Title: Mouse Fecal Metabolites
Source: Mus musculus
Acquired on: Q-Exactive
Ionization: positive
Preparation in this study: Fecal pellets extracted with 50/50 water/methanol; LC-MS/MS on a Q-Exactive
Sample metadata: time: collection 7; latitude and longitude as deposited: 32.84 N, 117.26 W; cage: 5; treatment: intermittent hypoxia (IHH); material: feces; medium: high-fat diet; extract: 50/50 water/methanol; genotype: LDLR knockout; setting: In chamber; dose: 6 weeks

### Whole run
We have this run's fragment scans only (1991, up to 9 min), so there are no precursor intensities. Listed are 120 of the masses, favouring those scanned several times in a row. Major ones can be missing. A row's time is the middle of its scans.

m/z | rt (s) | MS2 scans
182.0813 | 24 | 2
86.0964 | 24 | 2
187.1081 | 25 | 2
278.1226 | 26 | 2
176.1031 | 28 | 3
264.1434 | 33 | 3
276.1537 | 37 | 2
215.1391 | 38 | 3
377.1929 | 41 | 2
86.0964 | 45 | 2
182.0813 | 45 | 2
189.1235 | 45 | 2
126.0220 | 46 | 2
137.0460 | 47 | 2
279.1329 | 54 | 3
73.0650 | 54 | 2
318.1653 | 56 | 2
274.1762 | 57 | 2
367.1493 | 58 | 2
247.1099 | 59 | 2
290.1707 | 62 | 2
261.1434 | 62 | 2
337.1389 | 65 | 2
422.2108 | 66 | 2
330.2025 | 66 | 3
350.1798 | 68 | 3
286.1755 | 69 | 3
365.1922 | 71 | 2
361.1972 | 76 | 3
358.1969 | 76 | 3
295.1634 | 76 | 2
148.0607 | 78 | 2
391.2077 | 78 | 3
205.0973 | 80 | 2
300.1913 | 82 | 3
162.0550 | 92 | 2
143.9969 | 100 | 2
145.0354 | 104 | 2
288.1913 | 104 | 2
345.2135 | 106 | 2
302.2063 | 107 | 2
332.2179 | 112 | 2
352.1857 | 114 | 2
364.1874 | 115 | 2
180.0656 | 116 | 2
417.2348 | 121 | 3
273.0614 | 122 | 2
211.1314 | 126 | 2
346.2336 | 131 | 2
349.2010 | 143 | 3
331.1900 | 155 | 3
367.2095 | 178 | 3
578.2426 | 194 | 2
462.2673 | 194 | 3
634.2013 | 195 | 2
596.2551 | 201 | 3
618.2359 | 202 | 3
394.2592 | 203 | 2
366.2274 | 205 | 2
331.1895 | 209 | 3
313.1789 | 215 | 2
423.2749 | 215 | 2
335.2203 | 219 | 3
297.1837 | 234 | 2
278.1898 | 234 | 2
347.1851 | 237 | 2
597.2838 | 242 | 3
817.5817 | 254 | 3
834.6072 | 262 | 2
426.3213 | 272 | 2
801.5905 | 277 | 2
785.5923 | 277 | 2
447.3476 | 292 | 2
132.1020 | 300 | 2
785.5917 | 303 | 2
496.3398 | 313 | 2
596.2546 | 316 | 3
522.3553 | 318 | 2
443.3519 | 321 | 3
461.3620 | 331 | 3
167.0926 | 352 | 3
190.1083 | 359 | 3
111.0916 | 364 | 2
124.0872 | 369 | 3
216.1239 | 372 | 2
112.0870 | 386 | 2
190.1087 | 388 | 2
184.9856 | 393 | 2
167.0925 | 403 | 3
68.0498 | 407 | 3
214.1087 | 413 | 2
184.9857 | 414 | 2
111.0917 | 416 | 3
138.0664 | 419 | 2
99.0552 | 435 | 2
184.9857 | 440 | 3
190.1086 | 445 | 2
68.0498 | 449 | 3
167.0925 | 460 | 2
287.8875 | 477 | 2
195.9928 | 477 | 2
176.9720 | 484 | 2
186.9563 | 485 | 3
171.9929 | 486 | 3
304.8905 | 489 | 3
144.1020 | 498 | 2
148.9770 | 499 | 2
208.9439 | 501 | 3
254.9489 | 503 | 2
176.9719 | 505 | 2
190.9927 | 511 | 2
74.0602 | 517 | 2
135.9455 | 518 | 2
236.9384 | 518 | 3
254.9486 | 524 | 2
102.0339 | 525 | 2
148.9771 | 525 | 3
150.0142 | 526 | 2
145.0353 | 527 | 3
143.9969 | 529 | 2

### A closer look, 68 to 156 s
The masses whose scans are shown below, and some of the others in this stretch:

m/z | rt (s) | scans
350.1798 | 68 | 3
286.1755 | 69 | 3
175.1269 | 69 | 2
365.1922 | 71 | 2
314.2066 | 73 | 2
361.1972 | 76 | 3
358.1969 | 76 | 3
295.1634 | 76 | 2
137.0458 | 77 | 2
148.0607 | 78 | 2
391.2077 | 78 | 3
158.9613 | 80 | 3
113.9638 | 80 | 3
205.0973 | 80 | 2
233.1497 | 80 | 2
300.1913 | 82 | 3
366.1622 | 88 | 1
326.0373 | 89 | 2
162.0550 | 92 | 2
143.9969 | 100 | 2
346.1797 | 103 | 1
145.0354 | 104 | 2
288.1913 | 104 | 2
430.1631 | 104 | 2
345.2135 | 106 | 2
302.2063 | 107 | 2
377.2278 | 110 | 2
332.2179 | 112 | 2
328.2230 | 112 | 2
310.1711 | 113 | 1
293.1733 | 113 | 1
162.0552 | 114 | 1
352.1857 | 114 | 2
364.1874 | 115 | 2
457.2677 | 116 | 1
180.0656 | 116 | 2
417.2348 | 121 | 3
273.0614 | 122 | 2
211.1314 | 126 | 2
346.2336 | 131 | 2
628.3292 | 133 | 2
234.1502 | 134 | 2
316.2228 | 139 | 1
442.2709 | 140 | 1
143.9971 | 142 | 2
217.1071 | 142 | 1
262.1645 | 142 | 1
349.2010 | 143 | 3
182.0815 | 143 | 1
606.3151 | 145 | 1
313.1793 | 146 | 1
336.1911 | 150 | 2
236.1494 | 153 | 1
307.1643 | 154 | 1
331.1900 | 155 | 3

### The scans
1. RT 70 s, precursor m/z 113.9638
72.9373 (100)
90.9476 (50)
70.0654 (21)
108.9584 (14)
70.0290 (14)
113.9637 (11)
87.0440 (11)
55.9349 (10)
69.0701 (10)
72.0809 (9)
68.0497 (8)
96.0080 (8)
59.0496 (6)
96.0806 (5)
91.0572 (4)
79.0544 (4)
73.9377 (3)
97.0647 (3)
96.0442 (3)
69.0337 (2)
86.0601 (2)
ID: Probably not a sample metabolite as such: iron adduct ion, FeC2H4NO+.

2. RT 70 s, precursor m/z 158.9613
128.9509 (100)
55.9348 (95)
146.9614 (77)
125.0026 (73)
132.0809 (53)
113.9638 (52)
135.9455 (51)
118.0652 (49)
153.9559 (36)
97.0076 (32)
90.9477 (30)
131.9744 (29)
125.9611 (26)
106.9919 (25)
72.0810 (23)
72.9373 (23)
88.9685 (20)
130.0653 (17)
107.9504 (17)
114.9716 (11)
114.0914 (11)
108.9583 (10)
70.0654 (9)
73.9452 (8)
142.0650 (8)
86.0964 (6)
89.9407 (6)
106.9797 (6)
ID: Likely inorganic or metal-containing ion.

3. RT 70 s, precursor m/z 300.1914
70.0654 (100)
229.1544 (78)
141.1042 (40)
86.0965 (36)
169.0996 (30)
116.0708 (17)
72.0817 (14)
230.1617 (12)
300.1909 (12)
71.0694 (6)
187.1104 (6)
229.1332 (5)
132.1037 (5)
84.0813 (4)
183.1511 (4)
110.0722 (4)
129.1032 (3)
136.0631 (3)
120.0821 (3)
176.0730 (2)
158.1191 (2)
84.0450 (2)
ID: [M+H]+ of C14H25N3O4; a weak lead is Ala-Pro-Ile, CCC(C)C(NC(=O)C1CCCN1C(=O)C(C)N)C(=O)O or something close to it. Class: Carboxylic acids and derivatives.
Possible structures for C14H25N3O4 [M+H]+ (probability): 0.10 Ala-Pro-Ile, CCC(C)C(NC(=O)C1CCCN1C(=O)C(C)N)C(=O)O; 0.05 Ala-Pro-Leu, CC(C)CC(NC(=O)C1CCCN1C(=O)C(C)N)C(=O)O; 0.85 not listed
Peak assignments: 70.0654: C4H8N+; 72.0817: C4H10N+; 84.0813: C5H10N+; 86.0965: C5H12N+; 116.0708: C5H10NO2+; 229.1332: C14H17N2O+; 229.1544: C11H21N2O3+; 300.1909: precursor

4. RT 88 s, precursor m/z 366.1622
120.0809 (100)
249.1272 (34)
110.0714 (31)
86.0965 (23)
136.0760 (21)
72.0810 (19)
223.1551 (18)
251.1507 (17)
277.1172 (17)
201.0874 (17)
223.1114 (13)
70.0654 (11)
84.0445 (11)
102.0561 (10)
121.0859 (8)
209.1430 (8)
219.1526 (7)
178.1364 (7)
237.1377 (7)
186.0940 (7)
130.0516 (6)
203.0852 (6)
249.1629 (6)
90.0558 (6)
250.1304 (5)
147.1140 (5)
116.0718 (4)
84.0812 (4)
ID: Ion C15H25N3NaO6+, likely [M+Na]+ of C15H25N3O6; structure open. This ion alone may not settle the call.
Peak assignments: 70.0654: C4H8N+; 72.0810: C4H10N+; 84.0445: C4H6NO+; 84.0812: C5H10N+; 86.0965: C5H12N+; 90.0558: C3H8NO2+; 102.0561: C4H8NO2+; 110.0714: C5H8N3+; 116.0718: C5H10NO2+; 120.0809: C8H10N+; 136.0760: C8H10NO+; 223.1114: C14H13N3+•; 223.1551: C10H23O5+; 251.1507: C11H23O6+

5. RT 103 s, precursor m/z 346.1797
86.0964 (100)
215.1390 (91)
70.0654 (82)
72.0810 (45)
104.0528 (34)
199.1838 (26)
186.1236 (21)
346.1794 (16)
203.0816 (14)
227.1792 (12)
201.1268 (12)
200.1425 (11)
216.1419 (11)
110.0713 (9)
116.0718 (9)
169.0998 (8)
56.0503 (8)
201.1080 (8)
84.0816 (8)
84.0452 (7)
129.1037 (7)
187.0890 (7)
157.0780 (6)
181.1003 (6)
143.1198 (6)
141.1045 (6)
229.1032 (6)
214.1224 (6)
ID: Ion C15H28N3O4S+, likely [M+H]+ of C15H27N3O4S; structure open.
Possible structures for C15H27N3O4S [M+H]+ (probability): 0.32 Met-Pro-Val, CSCCC(N)C(=O)N1CCCC1C(=O)NC(C(=O)O)C(C)C; 0.68 not listed
Peak assignments: 56.0503: C3H6N+; 70.0654: C4H8N+; 72.0810: C4H10N+; 84.0452: C4H6NO+; 84.0816: C5H10N+; 86.0964: C5H12N+; 104.0528: C4H10NS+; 110.0713: C5H8N3+; 186.1236: C8H16N3O2+; 187.0890: C8H15N2OS+; 200.1425: C14H18N+; 201.1268: C14H17O+; 214.1224: C14H16NO+; 215.1390: C10H19N2O3+; 346.1794: precursor

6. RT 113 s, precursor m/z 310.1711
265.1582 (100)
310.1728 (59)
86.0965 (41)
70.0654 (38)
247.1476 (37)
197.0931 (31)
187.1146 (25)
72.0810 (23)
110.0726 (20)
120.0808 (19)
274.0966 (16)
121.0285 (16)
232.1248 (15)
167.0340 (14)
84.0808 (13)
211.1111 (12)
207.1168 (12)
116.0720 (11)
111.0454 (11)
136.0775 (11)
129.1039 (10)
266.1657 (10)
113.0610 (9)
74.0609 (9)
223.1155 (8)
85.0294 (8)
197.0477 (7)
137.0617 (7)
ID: Ion formula C13H25N3NaO4+; adduct and structure open. A better scan would help confirm this.

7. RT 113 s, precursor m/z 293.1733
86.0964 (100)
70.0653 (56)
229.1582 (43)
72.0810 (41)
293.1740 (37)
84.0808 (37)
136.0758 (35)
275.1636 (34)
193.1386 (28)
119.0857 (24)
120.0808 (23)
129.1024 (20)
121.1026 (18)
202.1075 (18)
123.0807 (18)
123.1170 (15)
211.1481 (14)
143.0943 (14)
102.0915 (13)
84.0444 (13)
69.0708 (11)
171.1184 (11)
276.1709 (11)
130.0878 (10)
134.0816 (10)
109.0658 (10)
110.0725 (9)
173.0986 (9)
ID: Precursor loses H2O to 275.1636, CH2O2 + H2O to 229.1582. Low-mass fragments fit 123.1170 C9H15+, 120.0808 C8H10N+, 119.0857 C9H11+, 109.0658 C7H9O+, 86.0964 C5H12N+, 84.0808 C5H10N+, 84.0444 C4H6NO+, 72.0810 C4H10N+, 70.0653 C4H8N+, 69.0708 C5H9+.

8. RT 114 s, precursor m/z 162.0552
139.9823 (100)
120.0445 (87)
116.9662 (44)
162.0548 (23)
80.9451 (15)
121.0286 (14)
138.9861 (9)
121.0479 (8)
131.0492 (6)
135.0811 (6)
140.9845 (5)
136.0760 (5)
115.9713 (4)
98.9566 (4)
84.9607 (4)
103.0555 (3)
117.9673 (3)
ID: Ion formula C9H8NO2+; adduct and structure open. Some main peaks are unassigned, so the spectrum may be mixed.

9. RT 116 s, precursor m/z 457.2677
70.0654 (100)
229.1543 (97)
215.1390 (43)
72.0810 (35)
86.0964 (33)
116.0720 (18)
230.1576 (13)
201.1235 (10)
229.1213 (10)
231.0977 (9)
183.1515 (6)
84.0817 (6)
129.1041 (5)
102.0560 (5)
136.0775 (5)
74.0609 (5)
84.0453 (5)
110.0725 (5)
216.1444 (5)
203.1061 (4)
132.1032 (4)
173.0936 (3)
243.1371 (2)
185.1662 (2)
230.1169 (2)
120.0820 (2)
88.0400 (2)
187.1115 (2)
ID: Ion formula C21H37N4O7+; adduct and structure open.
Peak assignments: 70.0654: C4H8N+; 72.0810: C4H10N+; 74.0609: C3H8NO+; 84.0453: C4H6NO+; 84.0817: C5H10N+; 86.0964: C5H12N+; 102.0560: C4H8NO2+; 201.1235: C9H17N2O3+; 203.1061: C13H15O2+; 215.1390: C10H19N2O3+; 229.1213: C15H17O2+; 229.1543: C11H21N2O3+; 231.0977: C9H15N2O5+

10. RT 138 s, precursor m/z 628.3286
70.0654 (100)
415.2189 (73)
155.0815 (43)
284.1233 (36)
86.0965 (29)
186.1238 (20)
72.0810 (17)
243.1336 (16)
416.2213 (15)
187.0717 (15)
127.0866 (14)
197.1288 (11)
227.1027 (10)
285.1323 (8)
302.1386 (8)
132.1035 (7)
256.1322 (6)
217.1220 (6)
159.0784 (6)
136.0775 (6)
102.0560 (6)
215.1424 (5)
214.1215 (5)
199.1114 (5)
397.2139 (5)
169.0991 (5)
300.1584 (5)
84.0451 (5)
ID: Ion C27H46N7O10+, likely [M+H]+ of C27H45N7O10; structure open. Class: Carboxylic acids and derivatives.
Peak assignments: 70.0654: C4H8N+; 72.0810: C4H10N+; 84.0451: C4H6NO+; 86.0965: C5H12N+; 102.0560: C4H8NO2+; 127.0866: C6H11N2O+; 155.0815: C7H11N2O2+; 186.1238: C8H16N3O2+; 197.1288: C10H17N2O2+; 199.1114: C14H15O+; 215.1424: C15H19O+; 217.1220: C14H17O2+; 284.1233: C12H18N3O5+; 415.2189: C18H31N4O7+

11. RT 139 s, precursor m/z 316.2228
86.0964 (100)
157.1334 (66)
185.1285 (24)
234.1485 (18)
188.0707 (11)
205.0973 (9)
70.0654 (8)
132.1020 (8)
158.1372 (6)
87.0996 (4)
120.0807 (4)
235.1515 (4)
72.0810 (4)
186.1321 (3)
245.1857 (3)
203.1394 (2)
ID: Ion C15H30N3O4+, likely [M+H]+ of C15H29N3O4; structure open.
Possible structures for C15H29N3O4 [M+H]+ (probability): 0.08 Ala-Ile-Ile, CCC(C)C(NC(=O)C(NC(=O)C(C)N)C(C)CC)C(=O)O; 0.06 Ala-Ile-Leu, CCC(C)C(NC(=O)C(C)N)C(=O)NC(CC(C)C)C(=O)O; 0.05 Ala-Leu-Ile, CCC(C)C(NC(=O)C(CC(C)C)NC(=O)C(C)N)C(=O)O; 0.03 Ala-Leu-Leu, CC(C)CC(NC(=O)C(CC(C)C)NC(=O)C(C)N)C(=O)O; 0.78 not listed
Peak assignments: 70.0654: C4H8N+; 86.0964: C5H12N+; 120.0807: C8H10N+; 132.1020: C6H14NO2+; 157.1334: C8H17N2O+; 185.1285: C9H17N2O2+; 234.1485: C14H20NO2+

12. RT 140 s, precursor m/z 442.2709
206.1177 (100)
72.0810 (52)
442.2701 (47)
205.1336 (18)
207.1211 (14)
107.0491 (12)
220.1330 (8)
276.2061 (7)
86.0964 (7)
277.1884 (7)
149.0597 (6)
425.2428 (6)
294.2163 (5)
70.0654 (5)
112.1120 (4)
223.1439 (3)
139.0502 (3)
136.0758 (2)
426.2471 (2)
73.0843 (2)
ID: Ion C25H36N3O4+, likely [M+H]+ of C25H35N3O4; structure open. Class: Phenols.
Possible structures for C25H35N3O4 [M+H]+ (probability): 0.17 NCCCCN(CCCNC(=O)CCc1ccc(O)cc1)C(=O)CCc1ccc(O)cc1 (in silico); 0.03 O=C(CCc1ccc(O)cc1)NCCCCNCCCNC(=O)CCc1ccc(O)cc1 (in silico); 0.80 not listed
Peak assignments: 70.0654: C4H8N+; 72.0810: C4H10N+; 86.0964: C5H12N+; 107.0491: C7H7O+; 112.1120: C7H14N+; 149.0597: C9H9O2+; 205.1336: C12H17N2O+; 206.1177: C12H16NO2+; 220.1330: C13H18NO2+; 276.2061: C16H26N3O+; 294.2163: C16H28N3O2+; 425.2428: C25H33N2O4+; 442.2701: precursor

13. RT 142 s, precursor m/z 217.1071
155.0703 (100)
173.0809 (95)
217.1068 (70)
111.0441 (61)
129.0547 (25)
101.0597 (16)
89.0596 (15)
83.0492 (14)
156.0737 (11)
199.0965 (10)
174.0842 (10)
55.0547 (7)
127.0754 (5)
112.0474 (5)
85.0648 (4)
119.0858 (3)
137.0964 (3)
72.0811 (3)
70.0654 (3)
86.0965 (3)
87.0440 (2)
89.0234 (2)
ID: Ion formula C10H17O5+; adduct and structure open.
Peak assignments: 55.0547: C4H7+; 83.0492: C5H7O+; 89.0596: C4H9O2+; 101.0597: C5H9O2+; 111.0441: C6H7O2+; 127.0754: C7H11O2+; 129.0547: C6H9O3+; 155.0703: C8H11O3+; 173.0809: C8H13O4+; 199.0965: C10H15O4+; 217.1068: precursor

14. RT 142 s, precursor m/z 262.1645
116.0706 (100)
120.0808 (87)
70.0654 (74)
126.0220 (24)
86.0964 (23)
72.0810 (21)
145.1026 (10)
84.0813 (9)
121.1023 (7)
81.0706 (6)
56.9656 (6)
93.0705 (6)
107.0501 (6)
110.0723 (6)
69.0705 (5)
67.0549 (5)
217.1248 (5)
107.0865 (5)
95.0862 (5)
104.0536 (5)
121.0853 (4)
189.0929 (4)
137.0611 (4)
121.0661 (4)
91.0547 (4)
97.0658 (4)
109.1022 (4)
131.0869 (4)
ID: Ion formula C12H24NO5+; adduct and structure open. Class: Carboxylic acids and derivatives.
Peak assignments: 67.0549: C5H7+; 69.0705: C5H9+; 70.0654: C4H8N+; 72.0810: C4H10N+; 81.0706: C6H9+; 84.0813: C5H10N+; 86.0964: C5H12N+; 93.0705: C7H9+; 95.0862: C7H11+; 107.0501: C7H7O+; 107.0865: C8H11+; 116.0706: C5H10NO2+; 120.0808: C8H10N+; 121.1023: C9H13+

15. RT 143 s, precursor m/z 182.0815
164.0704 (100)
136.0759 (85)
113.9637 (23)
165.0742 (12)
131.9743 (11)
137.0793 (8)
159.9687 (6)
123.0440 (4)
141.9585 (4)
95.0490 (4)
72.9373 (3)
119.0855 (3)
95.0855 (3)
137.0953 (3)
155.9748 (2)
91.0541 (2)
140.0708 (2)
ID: Ion C9H12NO3+, likely [M+H]+ of C9H11NO3; structure open.
Peak assignments: 136.0759: C8H10NO+; 164.0704: C9H10NO2+

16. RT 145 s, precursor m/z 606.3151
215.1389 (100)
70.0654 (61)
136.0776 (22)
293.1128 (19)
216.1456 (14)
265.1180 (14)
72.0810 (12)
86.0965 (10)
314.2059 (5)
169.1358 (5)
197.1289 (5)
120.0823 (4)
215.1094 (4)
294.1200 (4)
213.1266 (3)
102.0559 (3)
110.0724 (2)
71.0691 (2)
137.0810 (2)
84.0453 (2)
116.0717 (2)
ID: Ion formula C29H44N5O9+; adduct and structure open. Class: Polypeptides.
Peak assignments: 70.0654: C4H8N+; 72.0810: C4H10N+; 86.0965: C5H12N+; 197.1289: C10H17N2O2+; 215.1389: C10H19N2O3+; 216.1456: C8H18N5O2+; 265.1180: C13H17N2O4+; 293.1128: C14H17N2O5+; 314.2059: C15H28N3O4+

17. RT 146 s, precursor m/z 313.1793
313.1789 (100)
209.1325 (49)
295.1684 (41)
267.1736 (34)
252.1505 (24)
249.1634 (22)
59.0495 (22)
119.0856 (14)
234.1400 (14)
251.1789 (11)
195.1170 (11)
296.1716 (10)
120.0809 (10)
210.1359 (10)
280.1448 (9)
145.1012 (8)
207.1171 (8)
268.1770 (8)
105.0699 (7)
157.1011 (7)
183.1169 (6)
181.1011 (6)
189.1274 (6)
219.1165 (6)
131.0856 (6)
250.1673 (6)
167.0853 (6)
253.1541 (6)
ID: Formula only (level 4): ion C20H25O3+; adduct uncertain.
Peak assignments: 59.0495: C3H7O+; 105.0699: C8H9+; 119.0856: C9H11+; 131.0856: C10H11+; 145.1012: C11H13+; 157.1011: C12H13+; 167.0853: C13H11+; 181.1011: C14H13+; 183.1169: C14H15+; 189.1274: C13H17O+; 195.1170: C15H15+; 207.1171: C16H15+; 209.1325: C16H17+; 219.1165: C17H15+; 234.1400: C18H18+•; 249.1634: C19H21+; 251.1789: C19H23+; 252.1505: C18H20O+•; 267.1736: C19H23O+; 280.1448: C19H20O2+•; 295.1684: C20H23O2+; 313.1789: precursor

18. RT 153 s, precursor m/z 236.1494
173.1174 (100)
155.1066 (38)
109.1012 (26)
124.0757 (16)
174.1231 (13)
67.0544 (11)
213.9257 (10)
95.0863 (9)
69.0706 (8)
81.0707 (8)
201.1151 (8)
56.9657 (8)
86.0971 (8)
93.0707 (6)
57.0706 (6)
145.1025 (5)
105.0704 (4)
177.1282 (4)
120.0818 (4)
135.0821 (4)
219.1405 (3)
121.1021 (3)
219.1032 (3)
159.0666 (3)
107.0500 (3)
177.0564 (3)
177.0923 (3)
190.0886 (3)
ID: Ion C10H22NO5+, likely [M+NH4]+ of C10H18O5; structure open.
Possible structures for C10H18O5 [M+NH4]+ (probability): 0.24 2-Hydroxydecanedioic acid, O=C(O)CCCCCCCC(O)C(=O)O; 0.76 not listed
Peak assignments: 57.0706: C4H9+; 67.0544: C5H7+; 69.0706: C5H9+; 81.0707: C6H9+; 93.0707: C7H9+; 95.0863: C7H11+; 105.0704: C8H9+; 109.1012: C8H13+; 155.1066: C9H15O2+; 173.1174: C9H17O3+

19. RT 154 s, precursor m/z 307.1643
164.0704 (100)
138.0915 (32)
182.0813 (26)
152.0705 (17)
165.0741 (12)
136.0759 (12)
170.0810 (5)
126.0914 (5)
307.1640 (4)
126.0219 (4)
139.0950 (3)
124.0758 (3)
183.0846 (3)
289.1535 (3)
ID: Ion formula C16H23N2O4+; adduct and structure open.
Peak assignments: 126.0914: C7H12NO+; 136.0759: C8H10NO+; 138.0915: C8H12NO+; 152.0705: C8H10NO2+; 164.0704: C9H10NO2+; 170.0810: C8H12NO3+; 182.0813: C9H12NO3+; 307.1640: precursor

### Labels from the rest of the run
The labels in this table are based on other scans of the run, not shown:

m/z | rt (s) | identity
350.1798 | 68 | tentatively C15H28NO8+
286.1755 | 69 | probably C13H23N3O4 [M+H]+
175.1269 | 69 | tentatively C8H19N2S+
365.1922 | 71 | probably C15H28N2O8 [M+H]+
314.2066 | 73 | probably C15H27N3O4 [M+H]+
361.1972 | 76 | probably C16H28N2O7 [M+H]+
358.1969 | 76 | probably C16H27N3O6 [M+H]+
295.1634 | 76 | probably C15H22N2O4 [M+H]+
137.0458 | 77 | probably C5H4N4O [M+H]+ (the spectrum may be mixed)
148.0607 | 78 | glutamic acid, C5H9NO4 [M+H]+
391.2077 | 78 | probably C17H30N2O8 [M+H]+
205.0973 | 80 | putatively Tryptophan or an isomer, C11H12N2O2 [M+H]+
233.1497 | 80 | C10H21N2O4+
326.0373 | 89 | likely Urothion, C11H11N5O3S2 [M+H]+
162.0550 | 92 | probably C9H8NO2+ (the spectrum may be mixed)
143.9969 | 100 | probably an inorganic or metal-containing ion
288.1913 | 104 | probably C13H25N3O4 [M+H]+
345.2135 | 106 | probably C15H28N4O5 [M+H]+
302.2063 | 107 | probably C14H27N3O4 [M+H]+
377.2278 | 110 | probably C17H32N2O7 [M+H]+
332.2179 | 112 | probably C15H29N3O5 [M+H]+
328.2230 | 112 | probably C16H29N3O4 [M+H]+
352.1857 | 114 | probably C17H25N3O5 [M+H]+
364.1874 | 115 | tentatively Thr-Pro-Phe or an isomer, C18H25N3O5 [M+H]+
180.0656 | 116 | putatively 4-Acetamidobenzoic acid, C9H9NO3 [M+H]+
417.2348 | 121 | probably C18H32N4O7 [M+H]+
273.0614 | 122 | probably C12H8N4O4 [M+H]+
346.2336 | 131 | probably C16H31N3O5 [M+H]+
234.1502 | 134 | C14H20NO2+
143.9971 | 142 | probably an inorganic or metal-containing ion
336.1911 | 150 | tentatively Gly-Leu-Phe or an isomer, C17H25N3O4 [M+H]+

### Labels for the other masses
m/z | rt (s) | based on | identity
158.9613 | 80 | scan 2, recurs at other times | probably an inorganic or metal-containing ion (perhaps background, or a peak's tail)
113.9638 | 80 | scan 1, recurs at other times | probably an iron adduct ion (perhaps background, or a peak's tail)
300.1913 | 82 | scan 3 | tentatively Ala-Pro-Ile or an isomer, C14H25N3O4 [M+H]+
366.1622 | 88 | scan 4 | probably C15H25N3O6 [M+Na]+
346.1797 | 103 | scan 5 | probably C15H27N3O4S [M+H]+
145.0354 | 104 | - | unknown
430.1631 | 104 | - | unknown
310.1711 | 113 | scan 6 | probably C13H25N3NaO4+
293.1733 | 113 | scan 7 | unknown
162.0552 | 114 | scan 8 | probably C9H8NO2+ (the spectrum may be mixed)
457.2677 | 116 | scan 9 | C21H37N4O7+
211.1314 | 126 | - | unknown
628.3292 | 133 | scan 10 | probably C27H45N7O10 [M+H]+
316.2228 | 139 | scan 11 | probably C15H29N3O4 [M+H]+
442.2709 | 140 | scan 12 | probably C25H35N3O4 [M+H]+
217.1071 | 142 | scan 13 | C10H17O5+
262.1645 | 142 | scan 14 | C12H24NO5+
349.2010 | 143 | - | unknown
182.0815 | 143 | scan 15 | probably C9H11NO3 [M+H]+
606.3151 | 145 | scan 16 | C29H44N5O9+
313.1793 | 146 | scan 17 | C20H25O3+
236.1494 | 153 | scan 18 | probably C10H18O5 [M+NH4]+
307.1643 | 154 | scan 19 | C16H23N2O4+
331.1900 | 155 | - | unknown